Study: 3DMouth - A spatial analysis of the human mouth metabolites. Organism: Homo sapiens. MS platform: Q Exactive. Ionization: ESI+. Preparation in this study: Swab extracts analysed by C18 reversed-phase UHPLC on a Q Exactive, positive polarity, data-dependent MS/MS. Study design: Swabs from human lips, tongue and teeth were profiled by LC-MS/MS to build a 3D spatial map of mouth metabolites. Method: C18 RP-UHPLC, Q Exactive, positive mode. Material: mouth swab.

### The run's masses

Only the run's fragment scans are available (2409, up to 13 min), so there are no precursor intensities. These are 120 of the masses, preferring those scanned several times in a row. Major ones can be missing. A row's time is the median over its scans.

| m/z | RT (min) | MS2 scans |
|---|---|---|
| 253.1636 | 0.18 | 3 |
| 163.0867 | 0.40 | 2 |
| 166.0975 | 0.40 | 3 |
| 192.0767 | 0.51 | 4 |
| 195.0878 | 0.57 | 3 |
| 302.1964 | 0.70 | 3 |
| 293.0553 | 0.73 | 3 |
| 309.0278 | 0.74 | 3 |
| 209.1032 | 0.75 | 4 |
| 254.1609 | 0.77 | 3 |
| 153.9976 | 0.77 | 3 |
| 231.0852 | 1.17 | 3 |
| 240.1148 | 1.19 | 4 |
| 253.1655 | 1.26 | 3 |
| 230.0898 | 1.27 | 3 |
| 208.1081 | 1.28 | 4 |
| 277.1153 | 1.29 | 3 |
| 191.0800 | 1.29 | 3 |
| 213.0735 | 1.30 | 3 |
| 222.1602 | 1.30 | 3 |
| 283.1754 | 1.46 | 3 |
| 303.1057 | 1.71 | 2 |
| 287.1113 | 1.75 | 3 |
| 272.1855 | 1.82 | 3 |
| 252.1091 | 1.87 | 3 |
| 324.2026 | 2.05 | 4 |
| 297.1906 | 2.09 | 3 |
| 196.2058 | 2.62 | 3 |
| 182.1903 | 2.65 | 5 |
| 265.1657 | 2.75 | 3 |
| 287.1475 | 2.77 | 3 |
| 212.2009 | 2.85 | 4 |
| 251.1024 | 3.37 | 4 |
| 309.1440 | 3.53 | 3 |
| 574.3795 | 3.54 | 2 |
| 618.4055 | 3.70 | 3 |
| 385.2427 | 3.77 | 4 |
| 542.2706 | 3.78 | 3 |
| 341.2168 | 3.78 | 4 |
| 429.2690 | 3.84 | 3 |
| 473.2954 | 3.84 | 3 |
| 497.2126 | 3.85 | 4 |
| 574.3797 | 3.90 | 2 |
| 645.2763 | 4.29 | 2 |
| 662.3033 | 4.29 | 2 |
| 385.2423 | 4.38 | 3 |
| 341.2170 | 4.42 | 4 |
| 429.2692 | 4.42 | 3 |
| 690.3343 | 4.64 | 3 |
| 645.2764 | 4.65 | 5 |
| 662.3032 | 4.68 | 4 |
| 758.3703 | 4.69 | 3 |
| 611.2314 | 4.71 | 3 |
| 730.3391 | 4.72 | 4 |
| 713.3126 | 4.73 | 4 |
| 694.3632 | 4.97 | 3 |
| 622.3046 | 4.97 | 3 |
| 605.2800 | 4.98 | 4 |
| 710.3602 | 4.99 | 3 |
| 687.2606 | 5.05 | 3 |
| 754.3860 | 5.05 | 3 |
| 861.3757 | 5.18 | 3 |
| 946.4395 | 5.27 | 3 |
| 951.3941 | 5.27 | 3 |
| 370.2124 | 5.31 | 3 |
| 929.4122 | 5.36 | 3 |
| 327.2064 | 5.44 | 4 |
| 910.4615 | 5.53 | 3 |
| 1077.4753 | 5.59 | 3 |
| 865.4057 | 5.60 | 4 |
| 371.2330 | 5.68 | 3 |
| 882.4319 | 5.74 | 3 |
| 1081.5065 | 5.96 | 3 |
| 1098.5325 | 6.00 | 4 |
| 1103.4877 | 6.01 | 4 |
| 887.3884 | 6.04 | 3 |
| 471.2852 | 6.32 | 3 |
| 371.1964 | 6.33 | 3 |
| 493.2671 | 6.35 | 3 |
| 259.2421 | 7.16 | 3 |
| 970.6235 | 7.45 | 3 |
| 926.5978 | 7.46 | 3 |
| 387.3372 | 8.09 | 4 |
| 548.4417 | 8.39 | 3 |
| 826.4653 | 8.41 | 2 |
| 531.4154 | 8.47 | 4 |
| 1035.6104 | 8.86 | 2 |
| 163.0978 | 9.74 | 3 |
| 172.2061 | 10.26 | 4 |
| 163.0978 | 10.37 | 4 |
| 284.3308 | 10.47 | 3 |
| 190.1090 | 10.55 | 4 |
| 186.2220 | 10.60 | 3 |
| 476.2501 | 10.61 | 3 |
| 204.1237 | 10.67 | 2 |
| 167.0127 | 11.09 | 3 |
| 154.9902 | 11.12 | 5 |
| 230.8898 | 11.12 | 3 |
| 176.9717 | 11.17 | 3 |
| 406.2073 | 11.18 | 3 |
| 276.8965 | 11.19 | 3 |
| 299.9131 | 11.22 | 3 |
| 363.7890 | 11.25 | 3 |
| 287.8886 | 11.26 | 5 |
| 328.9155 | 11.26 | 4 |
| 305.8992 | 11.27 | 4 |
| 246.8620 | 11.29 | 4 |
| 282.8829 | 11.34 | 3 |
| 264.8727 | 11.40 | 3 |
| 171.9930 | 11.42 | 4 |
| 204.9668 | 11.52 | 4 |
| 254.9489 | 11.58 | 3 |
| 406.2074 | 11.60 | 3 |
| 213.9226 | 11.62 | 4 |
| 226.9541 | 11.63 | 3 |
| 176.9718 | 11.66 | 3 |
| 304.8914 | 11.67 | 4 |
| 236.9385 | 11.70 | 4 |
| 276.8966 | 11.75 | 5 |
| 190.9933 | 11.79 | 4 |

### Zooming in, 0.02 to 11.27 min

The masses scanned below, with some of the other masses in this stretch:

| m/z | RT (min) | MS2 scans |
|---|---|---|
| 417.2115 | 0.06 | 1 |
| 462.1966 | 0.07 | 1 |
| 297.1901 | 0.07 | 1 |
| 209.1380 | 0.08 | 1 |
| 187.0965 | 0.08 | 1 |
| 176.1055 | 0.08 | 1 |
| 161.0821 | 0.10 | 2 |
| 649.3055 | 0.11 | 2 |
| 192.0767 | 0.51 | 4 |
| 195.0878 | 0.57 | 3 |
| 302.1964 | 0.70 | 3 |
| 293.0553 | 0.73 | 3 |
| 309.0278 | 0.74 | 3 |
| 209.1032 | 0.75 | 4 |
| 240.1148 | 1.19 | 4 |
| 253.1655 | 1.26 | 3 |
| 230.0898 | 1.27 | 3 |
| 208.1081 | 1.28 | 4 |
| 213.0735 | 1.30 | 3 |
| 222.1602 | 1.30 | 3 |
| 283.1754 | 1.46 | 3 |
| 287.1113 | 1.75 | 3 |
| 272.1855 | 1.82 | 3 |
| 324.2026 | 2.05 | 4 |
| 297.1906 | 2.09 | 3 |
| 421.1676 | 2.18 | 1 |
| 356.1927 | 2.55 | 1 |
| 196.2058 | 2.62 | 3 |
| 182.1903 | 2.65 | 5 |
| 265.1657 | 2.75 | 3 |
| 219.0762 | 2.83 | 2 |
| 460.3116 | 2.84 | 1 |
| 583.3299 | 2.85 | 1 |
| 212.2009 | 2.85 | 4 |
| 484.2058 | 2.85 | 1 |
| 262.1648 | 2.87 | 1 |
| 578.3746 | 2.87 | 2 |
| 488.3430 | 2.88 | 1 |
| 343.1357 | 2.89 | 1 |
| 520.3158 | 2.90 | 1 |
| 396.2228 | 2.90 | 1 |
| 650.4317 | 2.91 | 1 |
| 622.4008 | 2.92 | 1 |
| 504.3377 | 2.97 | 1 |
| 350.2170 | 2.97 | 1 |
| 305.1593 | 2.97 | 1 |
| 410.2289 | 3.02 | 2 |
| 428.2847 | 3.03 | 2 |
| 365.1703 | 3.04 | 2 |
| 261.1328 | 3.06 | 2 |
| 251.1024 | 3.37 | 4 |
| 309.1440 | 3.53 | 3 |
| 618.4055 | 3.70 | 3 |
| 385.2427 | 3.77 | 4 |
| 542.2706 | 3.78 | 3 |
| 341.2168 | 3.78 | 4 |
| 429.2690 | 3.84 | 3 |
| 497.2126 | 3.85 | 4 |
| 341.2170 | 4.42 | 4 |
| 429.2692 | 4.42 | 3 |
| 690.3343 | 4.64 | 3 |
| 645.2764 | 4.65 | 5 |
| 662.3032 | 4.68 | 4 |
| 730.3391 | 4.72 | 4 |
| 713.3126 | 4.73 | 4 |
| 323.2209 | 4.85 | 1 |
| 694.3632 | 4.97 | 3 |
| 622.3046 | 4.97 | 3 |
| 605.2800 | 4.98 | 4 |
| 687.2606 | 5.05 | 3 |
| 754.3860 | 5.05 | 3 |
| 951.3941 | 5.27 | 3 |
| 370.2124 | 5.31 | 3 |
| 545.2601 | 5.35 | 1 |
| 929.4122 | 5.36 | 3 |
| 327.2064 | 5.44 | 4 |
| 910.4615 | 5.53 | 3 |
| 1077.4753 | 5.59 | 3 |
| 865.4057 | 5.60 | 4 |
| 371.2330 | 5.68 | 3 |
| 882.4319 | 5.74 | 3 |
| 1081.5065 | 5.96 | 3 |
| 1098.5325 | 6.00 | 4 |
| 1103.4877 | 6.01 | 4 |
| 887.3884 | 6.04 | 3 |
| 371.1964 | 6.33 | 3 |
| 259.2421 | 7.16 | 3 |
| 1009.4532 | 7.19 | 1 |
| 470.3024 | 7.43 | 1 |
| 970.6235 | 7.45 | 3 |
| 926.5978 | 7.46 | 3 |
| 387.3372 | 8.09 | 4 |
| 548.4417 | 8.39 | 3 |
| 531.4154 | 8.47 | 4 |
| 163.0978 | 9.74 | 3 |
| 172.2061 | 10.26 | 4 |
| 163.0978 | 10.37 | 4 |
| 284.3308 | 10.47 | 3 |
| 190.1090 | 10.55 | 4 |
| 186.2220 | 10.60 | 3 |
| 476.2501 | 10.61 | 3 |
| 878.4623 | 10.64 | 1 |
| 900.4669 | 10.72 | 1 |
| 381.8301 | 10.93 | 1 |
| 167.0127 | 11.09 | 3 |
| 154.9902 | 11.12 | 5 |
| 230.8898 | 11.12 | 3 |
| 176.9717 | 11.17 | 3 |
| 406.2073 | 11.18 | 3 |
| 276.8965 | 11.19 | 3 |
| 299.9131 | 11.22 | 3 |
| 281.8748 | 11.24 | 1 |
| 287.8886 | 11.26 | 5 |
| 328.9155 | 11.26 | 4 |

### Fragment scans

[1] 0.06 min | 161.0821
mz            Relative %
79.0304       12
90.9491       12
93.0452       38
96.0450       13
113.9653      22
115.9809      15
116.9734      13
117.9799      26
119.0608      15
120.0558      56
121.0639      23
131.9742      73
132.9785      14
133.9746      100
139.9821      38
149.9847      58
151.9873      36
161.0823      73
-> Ion formula C8H9N4+; adduct and structure open. A better scan would help confirm this. Much of the strong signal is not assigned to this ion.

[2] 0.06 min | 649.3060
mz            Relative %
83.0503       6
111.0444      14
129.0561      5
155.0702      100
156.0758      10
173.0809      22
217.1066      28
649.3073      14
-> Tentative composition C30H49O15+.
Candidates for C30H48O15 [M+H]+, with the chance of each:
22% O=C1CCCCC(=O)OCCOCCOC(=O)CCCCC(=O)OCCOCCOC(=O)CCCCC(=O)OCCOCCO1 (in silico)
78% something else

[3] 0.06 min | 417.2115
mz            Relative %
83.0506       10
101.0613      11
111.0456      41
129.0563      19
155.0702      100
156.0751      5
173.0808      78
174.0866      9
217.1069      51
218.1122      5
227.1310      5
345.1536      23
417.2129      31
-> Likely formula C20H32O9 ([M+H]+, ion C20H33O9+).
Candidates for C20H32O9 [M+H]+, with the chance of each:
12% O=C1CCCCC(=O)OCCOCCOC(=O)CCCCC(=O)OCCCCO1 (in silico)
3% CC1CCOC(=O)CCCCC(=O)OCCOCCOC(=O)CCCCC(=O)O1 (in silico)
85% something else

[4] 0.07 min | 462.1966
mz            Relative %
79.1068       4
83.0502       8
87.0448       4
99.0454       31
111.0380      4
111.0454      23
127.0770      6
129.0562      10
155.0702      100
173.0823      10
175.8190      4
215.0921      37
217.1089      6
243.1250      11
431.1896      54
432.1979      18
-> Small ions: 111.0454 C6H7O2+, 99.0454 C5H7O2+, 83.0502 C5H7O+. Formula candidates: C20H32NO11+, score 0.56; C18H33NNaO11+, score 0.12. Top candidate: [M+NH4]+ of C20H28O11. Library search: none.

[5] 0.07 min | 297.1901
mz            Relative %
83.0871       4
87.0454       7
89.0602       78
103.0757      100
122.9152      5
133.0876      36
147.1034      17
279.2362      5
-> [M+H]+ of C13H28O7; a weak lead is hexaethylene glycol monomethyl ether, COCCOCCOCCOCCOCCOCCO or something close to it. Class: Organooxygen compounds.
Candidates for C13H28O7 [M+H]+, with the chance of each:
44% hexaethylene glycol monomethyl ether, COCCOCCOCCOCCOCCOCCO
56% something else

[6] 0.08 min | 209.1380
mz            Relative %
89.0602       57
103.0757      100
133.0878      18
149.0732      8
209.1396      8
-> Likely COCCOCCOCCOCCO (C9H20O5, [M+H]+). Class: Organooxygen compounds.
Candidates for C9H20O5 [M+H]+, with the chance of each:
71% COCCOCCOCCOCCO
29% something else

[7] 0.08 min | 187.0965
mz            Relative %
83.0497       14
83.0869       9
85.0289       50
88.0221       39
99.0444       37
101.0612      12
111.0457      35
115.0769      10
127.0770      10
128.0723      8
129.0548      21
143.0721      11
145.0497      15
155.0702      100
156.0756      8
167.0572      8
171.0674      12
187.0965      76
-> Precursor loses C3H6 to 145.0497. Likely formula C9H14O4 ([M+H]+, ion C9H15O4+).
Candidates for C9H14O4 [M+H]+, with the chance of each:
16% 4-(1-methoxyethoxy)-2,5-dimethylfuran-3-one, COC(C)OC1=C(C)OC(C)C1=O
84% something else

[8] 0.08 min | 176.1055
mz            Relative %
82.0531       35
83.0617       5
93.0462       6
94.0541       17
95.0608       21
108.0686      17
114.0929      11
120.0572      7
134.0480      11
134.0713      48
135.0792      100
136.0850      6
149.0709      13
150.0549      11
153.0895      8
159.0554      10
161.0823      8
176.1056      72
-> Small ions: 83.0617 C4H7N2+. No formula scored well. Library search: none.

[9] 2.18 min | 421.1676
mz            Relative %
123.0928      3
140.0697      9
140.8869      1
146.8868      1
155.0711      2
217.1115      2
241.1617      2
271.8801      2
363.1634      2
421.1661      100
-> Small ions: 123.0928 C7H11N2+. No formula scored well. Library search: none.

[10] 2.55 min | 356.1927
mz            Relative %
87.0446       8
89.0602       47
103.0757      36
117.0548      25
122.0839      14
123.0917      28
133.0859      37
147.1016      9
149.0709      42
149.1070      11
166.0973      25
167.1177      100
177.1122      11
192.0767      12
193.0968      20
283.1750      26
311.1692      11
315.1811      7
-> Likely formula C14H26O9 ([M+NH4]+, ion C14H30NO9+).

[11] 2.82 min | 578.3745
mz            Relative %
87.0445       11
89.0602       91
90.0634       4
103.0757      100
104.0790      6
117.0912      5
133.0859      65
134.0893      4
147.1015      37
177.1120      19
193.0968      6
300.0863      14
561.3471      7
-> Likely COCCOCCOCCOCCOCCOCCOCCOCCOCCOCCOCCOCCO (C25H52O13, [M+NH4]+). Class: Organooxygen compounds.
Candidates for C25H52O13 [M+NH4]+, with the chance of each:
70% COCCOCCOCCOCCOCCOCCOCCOCCOCCOCCOCCOCCO
30% something else

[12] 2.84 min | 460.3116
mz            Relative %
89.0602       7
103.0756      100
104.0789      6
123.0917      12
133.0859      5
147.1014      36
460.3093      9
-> [M+NH4]+ of C20H42O10; best candidate, uncertain: COCCOCCOCCOCCOCCOCCOCCOCCOCCOC. Class: Organooxygen compounds.
Candidates for C20H42O10 [M+NH4]+, with the chance of each:
65% COCCOCCOCCOCCOCCOCCOCCOCCOCCOC
35% something else

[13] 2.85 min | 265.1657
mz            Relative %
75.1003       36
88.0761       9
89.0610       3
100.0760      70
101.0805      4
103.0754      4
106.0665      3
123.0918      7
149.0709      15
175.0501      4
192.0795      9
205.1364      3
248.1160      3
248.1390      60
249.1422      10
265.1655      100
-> Precursor loses NH3 to 248.1390. Likely formula C13H20N4O2 ([M+H]+, ion C13H21N4O2+).

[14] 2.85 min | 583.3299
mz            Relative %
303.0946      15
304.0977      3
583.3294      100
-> Comes out with scan 11, and the two masses fit one molecule, C25H52O13, as [M+NH4]+ there and [M+Na]+ here. [M+Na]+ of C25H52O13; best candidate, uncertain: COCCOCCOCCOCCOCCOCCOCCOCCOCCOCCOCCOCCO. Class: Organooxygen compounds. This ion alone may not settle the call.

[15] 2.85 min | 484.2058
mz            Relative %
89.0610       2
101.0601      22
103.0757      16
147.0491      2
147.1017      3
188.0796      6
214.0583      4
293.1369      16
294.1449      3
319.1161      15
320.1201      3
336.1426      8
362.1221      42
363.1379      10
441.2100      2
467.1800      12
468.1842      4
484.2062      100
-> Precursor loses NH3 to 467.1800. Tentative composition C24H27N7NaO3+.

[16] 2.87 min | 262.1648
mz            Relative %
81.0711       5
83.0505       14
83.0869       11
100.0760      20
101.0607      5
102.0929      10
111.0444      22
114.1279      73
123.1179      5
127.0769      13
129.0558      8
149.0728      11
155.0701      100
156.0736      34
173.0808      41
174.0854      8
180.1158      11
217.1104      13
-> Tentative composition C12H24NO5+. A better scan would help confirm this.

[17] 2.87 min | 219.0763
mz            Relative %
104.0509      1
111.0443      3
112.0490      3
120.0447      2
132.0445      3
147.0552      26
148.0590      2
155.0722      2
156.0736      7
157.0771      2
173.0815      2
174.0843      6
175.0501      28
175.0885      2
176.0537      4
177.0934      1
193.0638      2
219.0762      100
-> Tentative composition C11H11N2O3+.

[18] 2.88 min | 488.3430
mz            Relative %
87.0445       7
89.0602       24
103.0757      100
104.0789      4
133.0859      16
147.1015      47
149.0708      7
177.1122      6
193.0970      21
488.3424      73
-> Likely formula C22H46O10 ([M+NH4]+, ion C22H50NO10+). Class: Organooxygen compounds. A better scan would help confirm this.
Candidates for C22H46O10 [M+NH4]+, with the chance of each:
44% CCCOCCOCCOCCOCCOCCOCCOCCOCCOCCOC
12% COCCOCCOCCOCCOCCOCCOCCOCCOCCOC(C)C
44% something else

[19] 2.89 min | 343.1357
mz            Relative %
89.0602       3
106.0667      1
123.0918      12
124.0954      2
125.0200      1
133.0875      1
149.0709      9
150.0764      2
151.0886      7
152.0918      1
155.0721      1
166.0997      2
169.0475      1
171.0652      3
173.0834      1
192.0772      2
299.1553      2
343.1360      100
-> Small ions: 123.0918 C7H11N2+, 89.0602 C4H9O2+. No formula scored well. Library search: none.

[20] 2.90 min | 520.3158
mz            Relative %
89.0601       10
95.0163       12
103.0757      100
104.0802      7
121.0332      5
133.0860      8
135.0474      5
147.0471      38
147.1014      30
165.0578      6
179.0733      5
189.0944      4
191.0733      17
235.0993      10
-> Tentative composition C22H50NO10S+.

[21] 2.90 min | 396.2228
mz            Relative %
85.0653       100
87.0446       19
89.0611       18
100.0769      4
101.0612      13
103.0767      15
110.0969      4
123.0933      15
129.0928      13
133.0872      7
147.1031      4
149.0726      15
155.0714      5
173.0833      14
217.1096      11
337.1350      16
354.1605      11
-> Small ions: 103.0767 C5H11O2+, 87.0446 C4H7O2+. No formula scored well. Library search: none.

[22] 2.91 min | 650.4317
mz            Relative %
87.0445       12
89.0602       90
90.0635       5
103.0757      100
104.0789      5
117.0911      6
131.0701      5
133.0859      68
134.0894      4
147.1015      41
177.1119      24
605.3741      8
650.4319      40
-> Likely formula C29H60O14 ([M+NH4]+, ion C29H64NO14+). Class: Organooxygen compounds.

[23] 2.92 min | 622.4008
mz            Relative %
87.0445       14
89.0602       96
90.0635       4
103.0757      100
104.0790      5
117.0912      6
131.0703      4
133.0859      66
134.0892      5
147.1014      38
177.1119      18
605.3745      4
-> [M+NH4]+ of C27H56O14; best candidate, uncertain: COCCOCCOCCOCCOCCOCCOCCOCCOCCOCCOCCOCCOCCO. Class: Organooxygen compounds.
Candidates for C27H56O14 [M+NH4]+, with the chance of each:
65% COCCOCCOCCOCCOCCOCCOCCOCCOCCOCCOCCOCCOCCO
35% something else

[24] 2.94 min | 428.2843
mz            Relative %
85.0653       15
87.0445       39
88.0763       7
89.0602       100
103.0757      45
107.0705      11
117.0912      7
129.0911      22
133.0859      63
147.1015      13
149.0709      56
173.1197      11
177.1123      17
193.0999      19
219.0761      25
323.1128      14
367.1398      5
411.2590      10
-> Likely formula C19H38O9 ([M+NH4]+, ion C19H42NO9+).
Candidates for C19H38O9 [M+NH4]+, with the chance of each:
21% C=CCOCCOCCOCCOCCOCCOCCOCCOCCO
4% C=C(C)OCCOCCOCCOCCOCCOCCOCCOCCO
75% something else

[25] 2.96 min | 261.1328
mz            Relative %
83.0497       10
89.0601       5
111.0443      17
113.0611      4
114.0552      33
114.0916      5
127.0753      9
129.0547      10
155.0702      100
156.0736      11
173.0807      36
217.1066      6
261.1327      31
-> Tentative composition C12H21O6+. May be an in-source fragment.

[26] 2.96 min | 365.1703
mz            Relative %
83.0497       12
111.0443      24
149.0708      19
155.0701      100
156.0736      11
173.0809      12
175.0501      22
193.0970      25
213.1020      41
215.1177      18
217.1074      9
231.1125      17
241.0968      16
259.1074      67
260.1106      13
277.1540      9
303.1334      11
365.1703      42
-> Likely formula C18H24N2O6 ([M+H]+, ion C18H25N2O6+).

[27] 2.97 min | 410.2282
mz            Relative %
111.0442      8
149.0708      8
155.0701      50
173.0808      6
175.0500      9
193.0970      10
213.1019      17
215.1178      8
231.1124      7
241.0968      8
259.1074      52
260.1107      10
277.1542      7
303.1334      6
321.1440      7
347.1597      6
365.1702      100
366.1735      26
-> Precursor loses C2H7N to 365.1702. Tentative composition C20H32N3O6+.

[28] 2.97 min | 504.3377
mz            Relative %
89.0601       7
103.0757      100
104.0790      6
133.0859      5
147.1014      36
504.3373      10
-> [M+NH4]+ of C22H46O11; best candidate, uncertain: COCCOCCOCCOCCOCCOCCOCCOCCOCCOCCOC. Class: Organooxygen compounds.
Candidates for C22H46O11 [M+NH4]+, with the chance of each:
61% COCCOCCOCCOCCOCCOCCOCCOCCOCCOCCOC
39% something else

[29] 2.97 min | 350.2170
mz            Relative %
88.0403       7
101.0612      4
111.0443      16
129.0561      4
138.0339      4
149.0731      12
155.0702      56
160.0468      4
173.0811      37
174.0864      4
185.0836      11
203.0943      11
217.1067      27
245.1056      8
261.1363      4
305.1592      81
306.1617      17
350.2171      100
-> Precursor loses C2H7N to 305.1592. Small ions: 88.0403 C3H6NO2+. Formula candidates: C16H32NO7+, score 0.49. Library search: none.

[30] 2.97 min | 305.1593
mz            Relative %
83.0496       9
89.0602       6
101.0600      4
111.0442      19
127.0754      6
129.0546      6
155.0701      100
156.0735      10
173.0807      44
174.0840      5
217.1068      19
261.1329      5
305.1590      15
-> Likely formula C14H24O7 ([M+H]+, ion C14H25O7+).
Candidates, with the chance of each:
37% 1,4,7,10,13-pentaoxacyclononadecane-14,19-dione, O=C1CCCCC(=O)OCCOCCOCCOCCO1 as [M+H]+
8% bis[2-(2-hydroxyethoxy)ethyl] hexanedioate, O=C(CCCCC(=O)OCCOCCO)OCCOCCO as [M+H-H2O]+
55% something else

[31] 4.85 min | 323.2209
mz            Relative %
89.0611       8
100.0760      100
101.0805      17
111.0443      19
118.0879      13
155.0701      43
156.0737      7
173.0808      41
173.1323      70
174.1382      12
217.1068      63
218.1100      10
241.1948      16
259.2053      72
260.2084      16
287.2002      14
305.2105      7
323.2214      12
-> Precursor loses 2 H2O to 287.2002, CH2O2 + H2O to 259.2053. Tentative composition C19H31O4+.

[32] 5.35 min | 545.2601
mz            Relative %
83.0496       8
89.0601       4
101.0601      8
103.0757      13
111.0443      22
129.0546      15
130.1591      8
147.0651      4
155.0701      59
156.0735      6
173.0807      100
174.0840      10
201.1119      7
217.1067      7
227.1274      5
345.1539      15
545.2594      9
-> Tentative composition C26H41O12+.

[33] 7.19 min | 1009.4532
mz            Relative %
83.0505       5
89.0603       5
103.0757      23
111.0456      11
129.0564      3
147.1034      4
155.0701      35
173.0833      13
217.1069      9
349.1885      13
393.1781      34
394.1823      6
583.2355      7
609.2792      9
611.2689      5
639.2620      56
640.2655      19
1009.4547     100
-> Small ions: 89.0603 C4H9O2+, 83.0505 C5H7O+. No formula scored well. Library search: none.

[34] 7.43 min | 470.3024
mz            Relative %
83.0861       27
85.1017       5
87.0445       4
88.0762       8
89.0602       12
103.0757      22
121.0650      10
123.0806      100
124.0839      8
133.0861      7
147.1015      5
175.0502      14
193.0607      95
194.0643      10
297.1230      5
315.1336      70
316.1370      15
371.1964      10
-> Small ions: 89.0602 C4H9O2+, 88.0762 C4H10NO+, 83.0861 C6H11+. Formula candidates: C27H40N3O4+, score 0.37. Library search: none.

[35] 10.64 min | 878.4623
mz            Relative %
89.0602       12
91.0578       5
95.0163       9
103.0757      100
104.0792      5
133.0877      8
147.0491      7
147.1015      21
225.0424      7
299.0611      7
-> Tentative composition C38H72NO21+.

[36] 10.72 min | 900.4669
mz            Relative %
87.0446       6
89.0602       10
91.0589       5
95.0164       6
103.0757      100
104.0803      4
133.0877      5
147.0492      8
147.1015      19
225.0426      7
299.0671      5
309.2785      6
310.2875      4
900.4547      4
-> Small ions: 89.0602 C4H9O2+, 87.0446 C4H7O2+. No formula scored well. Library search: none.

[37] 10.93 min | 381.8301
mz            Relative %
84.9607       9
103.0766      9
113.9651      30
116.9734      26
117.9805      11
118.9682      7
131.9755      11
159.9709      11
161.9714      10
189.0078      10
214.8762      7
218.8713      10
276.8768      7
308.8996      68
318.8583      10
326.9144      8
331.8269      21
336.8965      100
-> Reads as inorganic or metal-containing ion.

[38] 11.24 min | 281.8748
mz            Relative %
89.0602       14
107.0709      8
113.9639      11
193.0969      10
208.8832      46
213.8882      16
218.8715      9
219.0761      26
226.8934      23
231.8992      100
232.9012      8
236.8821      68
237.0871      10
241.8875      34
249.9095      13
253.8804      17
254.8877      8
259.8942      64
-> Reads as inorganic or metal-containing ion.

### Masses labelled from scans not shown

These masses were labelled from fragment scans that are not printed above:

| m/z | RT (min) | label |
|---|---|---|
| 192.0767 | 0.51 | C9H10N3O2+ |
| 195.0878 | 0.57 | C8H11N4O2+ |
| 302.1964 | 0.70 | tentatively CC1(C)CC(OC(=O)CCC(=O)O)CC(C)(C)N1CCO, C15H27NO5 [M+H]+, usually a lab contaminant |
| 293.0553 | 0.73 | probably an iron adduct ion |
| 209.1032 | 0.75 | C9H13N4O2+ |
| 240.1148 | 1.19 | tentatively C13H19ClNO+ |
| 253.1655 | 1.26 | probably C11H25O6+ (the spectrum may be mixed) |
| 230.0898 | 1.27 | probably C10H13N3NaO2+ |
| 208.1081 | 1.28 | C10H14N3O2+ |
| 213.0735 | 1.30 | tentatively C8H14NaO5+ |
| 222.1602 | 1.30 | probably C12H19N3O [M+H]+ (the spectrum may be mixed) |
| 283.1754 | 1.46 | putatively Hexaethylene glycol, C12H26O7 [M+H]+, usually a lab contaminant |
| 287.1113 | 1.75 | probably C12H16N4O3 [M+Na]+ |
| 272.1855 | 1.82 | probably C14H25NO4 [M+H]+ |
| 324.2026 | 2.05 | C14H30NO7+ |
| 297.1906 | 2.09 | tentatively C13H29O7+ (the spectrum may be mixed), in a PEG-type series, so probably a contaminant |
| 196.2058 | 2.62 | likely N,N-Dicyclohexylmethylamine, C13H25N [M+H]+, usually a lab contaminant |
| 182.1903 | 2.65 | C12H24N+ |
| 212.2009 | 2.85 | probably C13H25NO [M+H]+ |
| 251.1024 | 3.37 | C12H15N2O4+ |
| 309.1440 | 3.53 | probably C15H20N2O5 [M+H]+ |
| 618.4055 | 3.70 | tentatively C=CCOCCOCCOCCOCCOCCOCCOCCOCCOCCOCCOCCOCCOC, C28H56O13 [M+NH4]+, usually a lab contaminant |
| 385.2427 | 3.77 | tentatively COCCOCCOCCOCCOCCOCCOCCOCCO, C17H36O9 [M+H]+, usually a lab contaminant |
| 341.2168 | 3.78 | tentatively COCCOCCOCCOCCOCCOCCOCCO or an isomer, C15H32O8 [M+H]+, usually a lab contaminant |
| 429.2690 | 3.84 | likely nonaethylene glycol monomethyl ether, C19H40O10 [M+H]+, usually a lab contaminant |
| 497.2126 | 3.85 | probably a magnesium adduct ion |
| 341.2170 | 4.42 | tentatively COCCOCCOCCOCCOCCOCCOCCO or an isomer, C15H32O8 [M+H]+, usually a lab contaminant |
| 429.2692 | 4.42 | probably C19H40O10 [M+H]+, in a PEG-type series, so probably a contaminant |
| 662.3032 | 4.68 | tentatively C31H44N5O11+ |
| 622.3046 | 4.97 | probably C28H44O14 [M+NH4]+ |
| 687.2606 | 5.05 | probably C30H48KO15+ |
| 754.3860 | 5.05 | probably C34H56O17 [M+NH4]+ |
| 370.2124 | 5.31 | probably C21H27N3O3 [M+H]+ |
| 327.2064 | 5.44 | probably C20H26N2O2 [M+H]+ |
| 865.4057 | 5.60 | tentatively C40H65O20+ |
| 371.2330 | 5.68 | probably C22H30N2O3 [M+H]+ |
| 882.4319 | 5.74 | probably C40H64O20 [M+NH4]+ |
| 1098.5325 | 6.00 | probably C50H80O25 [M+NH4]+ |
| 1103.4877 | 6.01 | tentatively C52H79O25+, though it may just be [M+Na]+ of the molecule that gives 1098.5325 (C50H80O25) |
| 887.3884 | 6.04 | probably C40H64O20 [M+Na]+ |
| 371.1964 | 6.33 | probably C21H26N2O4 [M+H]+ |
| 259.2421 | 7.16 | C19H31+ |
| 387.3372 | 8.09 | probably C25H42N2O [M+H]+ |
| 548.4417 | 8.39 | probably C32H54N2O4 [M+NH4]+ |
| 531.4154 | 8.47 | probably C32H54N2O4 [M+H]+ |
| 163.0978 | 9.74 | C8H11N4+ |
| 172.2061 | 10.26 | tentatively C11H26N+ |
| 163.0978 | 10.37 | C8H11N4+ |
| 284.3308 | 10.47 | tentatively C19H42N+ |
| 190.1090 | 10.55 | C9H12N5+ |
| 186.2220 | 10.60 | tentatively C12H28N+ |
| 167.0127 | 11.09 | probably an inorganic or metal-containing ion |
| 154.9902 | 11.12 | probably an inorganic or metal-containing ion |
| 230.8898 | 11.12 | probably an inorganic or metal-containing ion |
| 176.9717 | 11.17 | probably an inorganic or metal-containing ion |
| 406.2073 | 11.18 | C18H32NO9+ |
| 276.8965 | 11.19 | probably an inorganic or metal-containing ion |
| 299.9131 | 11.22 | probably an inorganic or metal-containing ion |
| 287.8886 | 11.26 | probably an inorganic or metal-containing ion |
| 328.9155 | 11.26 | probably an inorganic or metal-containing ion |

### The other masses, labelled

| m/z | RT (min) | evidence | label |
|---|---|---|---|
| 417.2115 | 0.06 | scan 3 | probably C20H32O9 [M+H]+ |
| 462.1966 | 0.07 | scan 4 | unlabelled |
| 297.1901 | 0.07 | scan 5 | tentatively hexaethylene glycol monomethyl ether or an isomer, C13H28O7 [M+H]+, usually a lab contaminant |
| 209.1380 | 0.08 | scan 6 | likely COCCOCCOCCOCCO, C9H20O5 [M+H]+, usually a lab contaminant |
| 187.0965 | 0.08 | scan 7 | probably C9H14O4 [M+H]+ |
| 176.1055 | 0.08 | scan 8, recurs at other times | unlabelled (perhaps background, or a peak's tail) |
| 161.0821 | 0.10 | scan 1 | probably C8H9N4+ (the spectrum may be mixed) |
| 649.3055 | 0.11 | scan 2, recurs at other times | tentatively C30H49O15+ (perhaps background, or a peak's tail) |
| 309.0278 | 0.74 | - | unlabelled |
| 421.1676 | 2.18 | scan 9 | unlabelled |
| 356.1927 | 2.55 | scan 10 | probably C14H26O9 [M+NH4]+ |
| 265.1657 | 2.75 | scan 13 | probably C13H20N4O2 [M+H]+ |
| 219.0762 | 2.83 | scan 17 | tentatively C11H11N2O3+ |
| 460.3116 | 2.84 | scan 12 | tentatively COCCOCCOCCOCCOCCOCCOCCOCCOCCOC, C20H42O10 [M+NH4]+, usually a lab contaminant |
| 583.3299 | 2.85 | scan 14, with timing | probably [M+Na]+ of the molecule that gives 578.3746 (likely COCCOCCOCCOCCOCCOCCOCCOCCOCCOCCOCCOCCO), usually a lab contaminant |
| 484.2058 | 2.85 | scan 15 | tentatively C24H27N7NaO3+ |
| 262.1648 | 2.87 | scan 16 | tentatively C12H24NO5+ |
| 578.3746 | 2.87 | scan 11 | likely COCCOCCOCCOCCOCCOCCOCCOCCOCCOCCOCCOCCO, C25H52O13 [M+NH4]+, usually a lab contaminant |
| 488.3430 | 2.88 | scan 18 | probably C22H46O10 [M+NH4]+, in a PEG-type series, so probably a contaminant |
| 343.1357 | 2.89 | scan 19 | unlabelled |
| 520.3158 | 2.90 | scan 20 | tentatively C22H50NO10S+ |
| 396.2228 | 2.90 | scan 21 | unlabelled |
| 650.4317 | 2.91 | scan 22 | probably C29H60O14 [M+NH4]+, in a PEG-type series, so probably a contaminant |
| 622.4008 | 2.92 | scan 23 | tentatively COCCOCCOCCOCCOCCOCCOCCOCCOCCOCCOCCOCCOCCO, C27H56O14 [M+NH4]+, usually a lab contaminant |
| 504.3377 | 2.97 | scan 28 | tentatively COCCOCCOCCOCCOCCOCCOCCOCCOCCOCCOC, C22H46O11 [M+NH4]+, usually a lab contaminant |
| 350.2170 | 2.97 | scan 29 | unlabelled |
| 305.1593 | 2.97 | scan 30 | probably C14H24O7 [M+H]+ |
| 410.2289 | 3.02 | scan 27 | tentatively C20H32N3O6+ |
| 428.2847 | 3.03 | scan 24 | probably C19H38O9 [M+NH4]+, in a PEG-type series, so probably a contaminant |
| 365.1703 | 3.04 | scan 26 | probably C18H24N2O6 [M+H]+ |
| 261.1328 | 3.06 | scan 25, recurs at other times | tentatively C12H21O6+ (perhaps background, or a peak's tail) |
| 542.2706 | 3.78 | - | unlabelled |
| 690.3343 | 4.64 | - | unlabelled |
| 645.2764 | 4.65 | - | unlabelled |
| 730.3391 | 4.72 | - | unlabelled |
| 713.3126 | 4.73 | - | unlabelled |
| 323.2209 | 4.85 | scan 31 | tentatively C19H31O4+ |
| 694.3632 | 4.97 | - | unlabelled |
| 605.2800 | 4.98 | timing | probably [M+H]+ of the molecule that gives 622.3046 (C28H44O14) |
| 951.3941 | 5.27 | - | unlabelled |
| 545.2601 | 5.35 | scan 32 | tentatively C26H41O12+ |
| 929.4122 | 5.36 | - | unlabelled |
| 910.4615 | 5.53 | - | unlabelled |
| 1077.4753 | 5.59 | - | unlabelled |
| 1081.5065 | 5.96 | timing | probably [M+H]+ of the molecule that gives 1098.5325 (C50H80O25) |
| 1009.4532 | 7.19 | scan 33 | unlabelled |
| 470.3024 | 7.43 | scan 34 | unlabelled |
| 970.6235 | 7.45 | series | probably an ethoxylated polymer, one of a series with steps of C2H4O |
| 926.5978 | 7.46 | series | probably an ethoxylated polymer, one of a series with steps of C2H4O |
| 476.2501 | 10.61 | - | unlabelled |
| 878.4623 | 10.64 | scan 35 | tentatively C38H72NO21+ |
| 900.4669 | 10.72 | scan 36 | unlabelled |
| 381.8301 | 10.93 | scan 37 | probably an inorganic or metal-containing ion |
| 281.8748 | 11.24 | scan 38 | probably an inorganic or metal-containing ion |

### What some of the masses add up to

- At 2.87 min, 2 masses probably come from one molecule, likely COCCOCCOCCOCCOCCOCCOCCOCCOCCOCCOCCOCCO (C25H52O13), usually a lab contaminant: 578.3746 [M+NH4]+ and 583.3299 [M+Na]+.
- At 4.97 min, 2 masses probably come from one molecule, C28H44O14: 622.3046 [M+NH4]+ and 605.2800 [M+H]+.
- At 6.00 min, 2 masses probably come from one molecule, C50H80O25: 1098.5325 [M+NH4]+ and 1081.5065 [M+H]+.